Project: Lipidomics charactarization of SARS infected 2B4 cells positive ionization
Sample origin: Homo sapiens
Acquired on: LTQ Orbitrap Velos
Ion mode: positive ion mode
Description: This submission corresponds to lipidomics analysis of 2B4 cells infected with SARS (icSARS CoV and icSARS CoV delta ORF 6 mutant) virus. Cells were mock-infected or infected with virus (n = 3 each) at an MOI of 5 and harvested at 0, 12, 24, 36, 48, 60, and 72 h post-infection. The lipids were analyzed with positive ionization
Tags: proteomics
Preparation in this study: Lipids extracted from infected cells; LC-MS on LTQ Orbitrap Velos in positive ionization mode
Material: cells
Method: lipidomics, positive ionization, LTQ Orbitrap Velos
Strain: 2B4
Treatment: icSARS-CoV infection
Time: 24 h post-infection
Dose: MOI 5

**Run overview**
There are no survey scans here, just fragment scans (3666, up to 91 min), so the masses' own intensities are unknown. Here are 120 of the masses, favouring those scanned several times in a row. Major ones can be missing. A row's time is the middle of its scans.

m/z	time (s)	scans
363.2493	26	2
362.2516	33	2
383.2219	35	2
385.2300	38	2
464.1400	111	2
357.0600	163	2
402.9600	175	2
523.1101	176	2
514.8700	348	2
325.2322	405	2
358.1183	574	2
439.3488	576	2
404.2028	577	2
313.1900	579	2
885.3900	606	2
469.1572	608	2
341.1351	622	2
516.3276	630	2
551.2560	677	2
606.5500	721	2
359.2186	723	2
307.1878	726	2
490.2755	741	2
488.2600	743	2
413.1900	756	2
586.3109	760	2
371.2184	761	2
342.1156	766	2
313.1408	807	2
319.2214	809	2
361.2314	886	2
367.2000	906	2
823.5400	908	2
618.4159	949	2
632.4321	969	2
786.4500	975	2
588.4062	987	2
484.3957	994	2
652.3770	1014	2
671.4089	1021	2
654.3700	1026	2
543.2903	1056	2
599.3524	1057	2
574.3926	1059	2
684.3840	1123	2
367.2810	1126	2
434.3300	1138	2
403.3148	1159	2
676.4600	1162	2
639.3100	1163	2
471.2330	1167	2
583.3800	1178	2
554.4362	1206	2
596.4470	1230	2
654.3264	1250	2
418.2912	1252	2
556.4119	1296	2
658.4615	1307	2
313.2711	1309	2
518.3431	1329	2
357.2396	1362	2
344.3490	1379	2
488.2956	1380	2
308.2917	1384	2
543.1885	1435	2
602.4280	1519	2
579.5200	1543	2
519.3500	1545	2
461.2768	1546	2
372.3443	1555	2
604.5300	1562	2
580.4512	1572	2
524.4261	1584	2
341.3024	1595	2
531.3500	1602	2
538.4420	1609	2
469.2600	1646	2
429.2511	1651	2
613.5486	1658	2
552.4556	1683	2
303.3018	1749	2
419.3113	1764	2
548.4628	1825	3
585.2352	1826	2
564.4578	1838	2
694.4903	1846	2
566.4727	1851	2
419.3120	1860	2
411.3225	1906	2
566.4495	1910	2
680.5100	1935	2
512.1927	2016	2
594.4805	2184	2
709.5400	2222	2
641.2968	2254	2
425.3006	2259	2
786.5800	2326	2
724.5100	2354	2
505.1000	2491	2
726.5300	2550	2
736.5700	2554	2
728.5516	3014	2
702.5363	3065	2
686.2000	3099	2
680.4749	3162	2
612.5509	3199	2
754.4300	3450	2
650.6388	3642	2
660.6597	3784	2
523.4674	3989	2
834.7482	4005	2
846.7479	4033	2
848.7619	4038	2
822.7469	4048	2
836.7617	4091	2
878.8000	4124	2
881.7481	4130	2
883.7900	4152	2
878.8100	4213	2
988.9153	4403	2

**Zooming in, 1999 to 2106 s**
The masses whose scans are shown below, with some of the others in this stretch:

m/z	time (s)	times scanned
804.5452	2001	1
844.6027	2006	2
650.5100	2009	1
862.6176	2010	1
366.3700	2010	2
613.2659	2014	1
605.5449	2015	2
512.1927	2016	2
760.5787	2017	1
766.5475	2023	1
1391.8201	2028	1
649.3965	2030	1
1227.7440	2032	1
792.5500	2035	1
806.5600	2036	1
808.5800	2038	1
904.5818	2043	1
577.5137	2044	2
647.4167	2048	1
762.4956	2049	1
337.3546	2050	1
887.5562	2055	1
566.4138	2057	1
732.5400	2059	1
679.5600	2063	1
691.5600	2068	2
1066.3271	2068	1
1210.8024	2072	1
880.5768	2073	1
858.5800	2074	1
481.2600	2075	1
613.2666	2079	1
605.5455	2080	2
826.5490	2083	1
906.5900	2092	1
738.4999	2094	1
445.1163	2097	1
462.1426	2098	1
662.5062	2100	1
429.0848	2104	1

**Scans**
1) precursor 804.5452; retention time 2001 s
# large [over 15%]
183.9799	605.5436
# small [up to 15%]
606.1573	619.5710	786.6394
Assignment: Ion formula probably C46H79NO8P+. A better scan would help confirm this. Confidence 0.69.
Assigned peaks: 605.5436 C39H73O4+

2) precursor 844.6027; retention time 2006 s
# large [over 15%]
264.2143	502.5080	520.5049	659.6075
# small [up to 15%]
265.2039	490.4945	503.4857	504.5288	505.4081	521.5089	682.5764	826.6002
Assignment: Ion formula probably C46H86NO12+. A better scan would help confirm this. Confidence 0.83.
Assigned peaks: 264.2143 C13H30NO4+; 490.4945 C33H64NO+; 520.5049 C34H66NO2+; 826.6002 C46H84NO11+ loss of H2O

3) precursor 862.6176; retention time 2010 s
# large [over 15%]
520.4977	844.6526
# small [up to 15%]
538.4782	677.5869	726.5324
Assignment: Ion formula probably C46H88NO13+. A better scan would help confirm this. Much of the strong signal is not assigned to this ion.

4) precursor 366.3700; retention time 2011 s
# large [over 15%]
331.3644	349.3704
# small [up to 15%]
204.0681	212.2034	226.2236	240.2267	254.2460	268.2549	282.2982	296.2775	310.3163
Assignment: The ion is C24H48NO+. A better scan would help confirm this.

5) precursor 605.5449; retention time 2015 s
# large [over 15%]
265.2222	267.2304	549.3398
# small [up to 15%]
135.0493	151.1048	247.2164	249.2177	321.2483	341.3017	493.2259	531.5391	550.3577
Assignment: The ion is C39H73O4+. A better scan would help confirm this.

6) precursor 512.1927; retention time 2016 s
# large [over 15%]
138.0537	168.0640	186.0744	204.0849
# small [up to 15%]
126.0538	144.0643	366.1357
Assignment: [M+H-H2O]+ of C20H35NO15; a weak lead is globo-H, CC(=O)NC1C(O)OC(CO)C(O)C1OC1OC(CO)C(O)C(O)C1OC1OC(C)C(O)C(O)C1O or something close to it. Confidence 0.52. Class: Organooxygen compounds.
Structure candidates for C20H35NO15 [M+H-H2O]+, most likely first: globo-H, CC(=O)NC1C(O)OC(CO)C(O)C1OC1OC(CO)C(O)C(O)C1OC1OC(C)C(O)C(O)C1O (27%); Glycan Le-X Trisaccharide, CC(=O)NC1C(O)OC(CO)C(OC2OC(CO)C(O)C(O)C2O)C1OC1OC(C)C(O)C(O)C1O (8%); Glycan Le-A Trisaccharide, CC(=O)NC1C(O)OC(CO)C(OC2OC(C)C(O)C(O)C2O)C1OC1OC(CO)C(O)C(O)C1O (6%); other (59%)
Assigned peaks: 126.0538 C6H8NO2+; 138.0537 C7H8NO2+; 144.0643 C6H10NO3+; 168.0640 C8H10NO3+; 186.0744 C8H12NO4+; 204.0849 C8H14NO5+; 366.1357 C14H24NO10+

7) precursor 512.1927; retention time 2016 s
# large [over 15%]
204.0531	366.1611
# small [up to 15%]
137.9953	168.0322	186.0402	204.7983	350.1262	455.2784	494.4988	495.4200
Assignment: The ion is C20H34NO14+. A better scan would help confirm this. Much of the strong signal is not assigned to this ion.

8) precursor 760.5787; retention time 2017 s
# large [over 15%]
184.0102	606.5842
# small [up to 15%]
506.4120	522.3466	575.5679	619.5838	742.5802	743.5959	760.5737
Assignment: Ion formula probably C42H83NO8P+. A better scan would help confirm this.

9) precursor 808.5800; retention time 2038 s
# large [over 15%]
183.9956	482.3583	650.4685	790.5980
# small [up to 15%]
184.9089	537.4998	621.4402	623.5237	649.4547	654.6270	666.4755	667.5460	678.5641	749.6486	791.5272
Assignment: Ion formula probably C46H83NO8P+.

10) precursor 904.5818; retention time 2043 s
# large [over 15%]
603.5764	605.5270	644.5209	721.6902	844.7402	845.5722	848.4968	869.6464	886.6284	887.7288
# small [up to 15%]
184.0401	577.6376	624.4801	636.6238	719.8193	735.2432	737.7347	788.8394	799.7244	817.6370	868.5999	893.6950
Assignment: Ion formula probably C47H87NO13P+. A better scan would help confirm this.

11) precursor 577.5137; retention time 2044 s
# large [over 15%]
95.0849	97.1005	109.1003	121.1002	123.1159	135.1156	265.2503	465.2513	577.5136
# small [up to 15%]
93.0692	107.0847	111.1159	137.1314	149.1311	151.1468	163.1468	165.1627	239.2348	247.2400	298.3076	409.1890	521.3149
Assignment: Ion formula probably C37H69O4+. Confidence 0.80.
Assigned peaks: 93.0692 C7H9+; 95.0849 C7H11+; 97.1005 C7H13+; 107.0847 C8H11+; 109.1003 C8H13+; 111.1159 C8H15+; 121.1002 C9H13+; 123.1159 C9H15+; 135.1156 C10H15+; 137.1314 C10H17+; 149.1311 C11H17+; 151.1468 C11H19+; 163.1468 C12H19+; 165.1627 C12H21+; 239.2348 C16H31O+; 247.2400 C18H31+; 265.2503 C18H33O+; 577.5136 C37H69O4+ (precursor)

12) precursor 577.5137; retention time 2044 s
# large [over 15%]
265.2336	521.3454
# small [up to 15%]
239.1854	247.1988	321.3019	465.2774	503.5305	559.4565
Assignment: Ion formula probably C37H69O4+. A better scan would help confirm this. Much of the strong signal is not assigned to this ion.

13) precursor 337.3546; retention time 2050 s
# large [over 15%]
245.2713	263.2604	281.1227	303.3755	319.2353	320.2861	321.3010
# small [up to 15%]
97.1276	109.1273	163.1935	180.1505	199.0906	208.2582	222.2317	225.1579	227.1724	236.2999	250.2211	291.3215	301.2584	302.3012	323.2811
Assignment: Ion formula probably C22H45N2+. Much of the strong signal is not assigned to this ion.

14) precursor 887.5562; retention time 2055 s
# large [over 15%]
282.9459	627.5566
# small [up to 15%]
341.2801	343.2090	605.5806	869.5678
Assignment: Ion C45H85NaO13P+, likely [M+Na]+ of C45H85O13P; structure open. A better scan would help confirm this. Confidence 0.88.
Assigned peaks: 282.9459 C6H4O11P+; 343.2090 C18H31O6+

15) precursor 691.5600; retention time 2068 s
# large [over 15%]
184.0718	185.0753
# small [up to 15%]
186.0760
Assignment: Ion formula probably C38H78N2O6P+. What was isolated is the M+2 isotope of that ion. Confidence 0.69.

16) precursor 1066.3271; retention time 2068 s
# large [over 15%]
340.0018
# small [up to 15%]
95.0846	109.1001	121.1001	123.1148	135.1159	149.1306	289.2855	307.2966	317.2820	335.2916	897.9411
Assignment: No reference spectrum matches. No formula scored well. Small ions: 135.1159 C10H15+, 121.1001 C9H13+, 95.0846 C7H11+.

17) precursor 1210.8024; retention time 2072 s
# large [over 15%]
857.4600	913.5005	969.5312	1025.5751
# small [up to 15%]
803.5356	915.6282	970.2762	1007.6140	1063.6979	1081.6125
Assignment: Ion formula probably C61H109N11NaO12+. A better scan would help confirm this. Confidence 0.72.
Structure candidates for C61H109N11O12 [M+Na]+, most likely first: Cyclosporin B, CC=CCC(C)C(O)C1C(=O)NC(C)C(=O)N(C)CC(=O)N(C)C(CC(C)C)C(=O)NC(C(C)C)C(=O)N(C)C(CC(C)C)C(=O)NC(C)C(=O)NC(C)C(=O)N(C)C(CC(C)C)C(=O)N(C)C(CC(C)C)C(=O)N(C)C(C(C)C)C(=O)N1C (4%); Cyclosporin E, CC=CCC(C)C(O)C1C(=O)NC(CC)C(=O)N(C)CC(=O)N(C)C(CC(C)C)C(=O)NC(C(C)C)C(=O)N(C)C(CC(C)C)C(=O)NC(C)C(=O)NC(C)C(=O)N(C)C(CC(C)C)C(=O)N(C)C(CC(C)C)C(=O)NC(C(C)C)C(=O)N1C (4%); cyclosporin A metabolite M21, CC=CCC(C)C(O)C1C(=O)NC(CC)C(=O)N(C)CC(=O)NC(CC(C)C)C(=O)NC(C(C)C)C(=O)N(C)C(CC(C)C)C(=O)NC(C)C(=O)NC(C)C(=O)N(C)C(CC(C)C)C(=O)N(C)C(CC(C)C)C(=O)N(C)C(C(C)C)C(=O)N1C (3%); other (89%)
Assigned peaks: 913.5005 C42H70N10NaO11+; 969.5312 C45H74N10NaO12+; 1007.6140 C50H84N10NaO10+

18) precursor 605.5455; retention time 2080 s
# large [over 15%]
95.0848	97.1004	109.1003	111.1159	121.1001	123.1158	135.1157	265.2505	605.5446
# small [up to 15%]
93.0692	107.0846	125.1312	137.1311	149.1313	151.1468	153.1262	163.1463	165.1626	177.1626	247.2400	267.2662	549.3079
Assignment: Ion C39H73O4+, likely [M+H-H2O]+ of C39H74O5; structure open. Confidence 0.95. Class: Glycerolipids.
Assigned peaks: 93.0692 C7H9+; 95.0848 C7H11+; 97.1004 C7H13+; 107.0846 C8H11+; 109.1003 C8H13+; 111.1159 C8H15+; 121.1001 C9H13+; 123.1158 C9H15+; 125.1312 C9H17+; 135.1157 C10H15+; 137.1311 C10H17+; 149.1313 C11H17+; 151.1468 C11H19+; 153.1262 C10H17O+; 163.1463 C12H19+; 165.1626 C12H21+; 177.1626 C13H21+; 247.2400 C18H31+; 265.2505 C18H33O+; 267.2662 C18H35O+; 605.5446 C39H73O4+ (precursor)

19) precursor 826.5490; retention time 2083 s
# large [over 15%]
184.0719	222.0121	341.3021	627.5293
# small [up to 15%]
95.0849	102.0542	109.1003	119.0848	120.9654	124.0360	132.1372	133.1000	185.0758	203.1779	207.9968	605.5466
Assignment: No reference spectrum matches. No formula scored well. Small ions: 132.1372 C7H18NO+, 102.0542 C4H8NO2+, 95.0849 C7H11+.

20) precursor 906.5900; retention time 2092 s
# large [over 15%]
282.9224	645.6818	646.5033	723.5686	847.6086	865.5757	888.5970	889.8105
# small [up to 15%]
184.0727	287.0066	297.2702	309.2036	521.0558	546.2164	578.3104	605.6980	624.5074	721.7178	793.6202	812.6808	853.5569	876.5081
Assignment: Ion formula probably C47H87NO13P+. What was isolated is the M+2 isotope of that ion.

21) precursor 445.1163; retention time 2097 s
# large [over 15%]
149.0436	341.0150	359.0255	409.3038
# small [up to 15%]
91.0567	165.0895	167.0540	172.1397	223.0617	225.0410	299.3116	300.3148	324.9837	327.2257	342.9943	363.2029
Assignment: Reads as siloxane background ion. Confidence 0.95.

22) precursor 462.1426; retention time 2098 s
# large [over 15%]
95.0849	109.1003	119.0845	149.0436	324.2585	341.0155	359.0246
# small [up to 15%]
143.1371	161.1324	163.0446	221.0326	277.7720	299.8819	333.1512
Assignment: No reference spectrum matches. No formula scored well. Small ions: 119.0845 C9H11+, 109.1003 C8H13+, 95.0849 C7H11+.

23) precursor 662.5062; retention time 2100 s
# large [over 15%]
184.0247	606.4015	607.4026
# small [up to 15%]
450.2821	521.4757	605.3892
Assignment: Ion formula probably C36H73NO7P+. A better scan would help confirm this.

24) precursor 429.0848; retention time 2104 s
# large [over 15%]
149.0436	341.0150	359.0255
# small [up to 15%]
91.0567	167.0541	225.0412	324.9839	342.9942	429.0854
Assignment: Reads as siloxane background ion. Confidence 0.95.

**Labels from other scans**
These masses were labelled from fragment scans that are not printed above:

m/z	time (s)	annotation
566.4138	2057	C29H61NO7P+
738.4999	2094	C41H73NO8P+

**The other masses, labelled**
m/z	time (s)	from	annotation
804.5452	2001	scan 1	tentatively C46H79NO8P+
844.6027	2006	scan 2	tentatively C46H86NO12+
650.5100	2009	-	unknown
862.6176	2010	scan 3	tentatively C46H88NO13+ (the spectrum may be mixed)
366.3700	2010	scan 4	probably C24H48NO+
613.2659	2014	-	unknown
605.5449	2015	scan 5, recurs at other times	probably C39H73O4+ (perhaps background, or a peak's tail)
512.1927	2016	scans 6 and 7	tentatively globo-H or an isomer, C20H35NO15 [M+H-H2O]+
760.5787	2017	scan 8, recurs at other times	tentatively C42H83NO8P+ (perhaps background, or a peak's tail)
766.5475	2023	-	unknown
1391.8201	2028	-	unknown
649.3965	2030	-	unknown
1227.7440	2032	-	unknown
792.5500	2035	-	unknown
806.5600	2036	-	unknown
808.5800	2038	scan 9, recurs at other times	tentatively C46H83NO8P+ (perhaps background, or a peak's tail)
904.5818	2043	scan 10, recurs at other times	tentatively C47H87NO13P+ (perhaps background, or a peak's tail)
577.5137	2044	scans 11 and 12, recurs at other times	tentatively C37H69O4+ (perhaps background, or a peak's tail)
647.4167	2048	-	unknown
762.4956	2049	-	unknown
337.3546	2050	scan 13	tentatively C22H45N2+ (the spectrum may be mixed)
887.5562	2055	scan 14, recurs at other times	probably C45H85O13P [M+Na]+ (perhaps background, or a peak's tail)
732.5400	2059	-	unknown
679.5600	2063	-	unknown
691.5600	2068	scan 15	perhaps an isotope peak of C38H78N2O6P+
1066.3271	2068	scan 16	unknown
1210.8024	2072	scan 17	tentatively C61H109N11NaO12+
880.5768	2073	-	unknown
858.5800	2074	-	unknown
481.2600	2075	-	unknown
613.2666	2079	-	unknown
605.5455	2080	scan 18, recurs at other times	probably C39H74O5 [M+H-H2O]+ (perhaps background, or a peak's tail)
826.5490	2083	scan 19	unknown
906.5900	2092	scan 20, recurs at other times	perhaps an isotope peak of C47H87NO13P+ (perhaps background, or a peak's tail)
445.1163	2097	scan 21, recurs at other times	probably a siloxane background ion (perhaps background, or a peak's tail)
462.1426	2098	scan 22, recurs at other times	unknown (perhaps background, or a peak's tail)
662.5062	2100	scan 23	tentatively C36H73NO7P+
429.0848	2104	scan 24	probably a siloxane background ion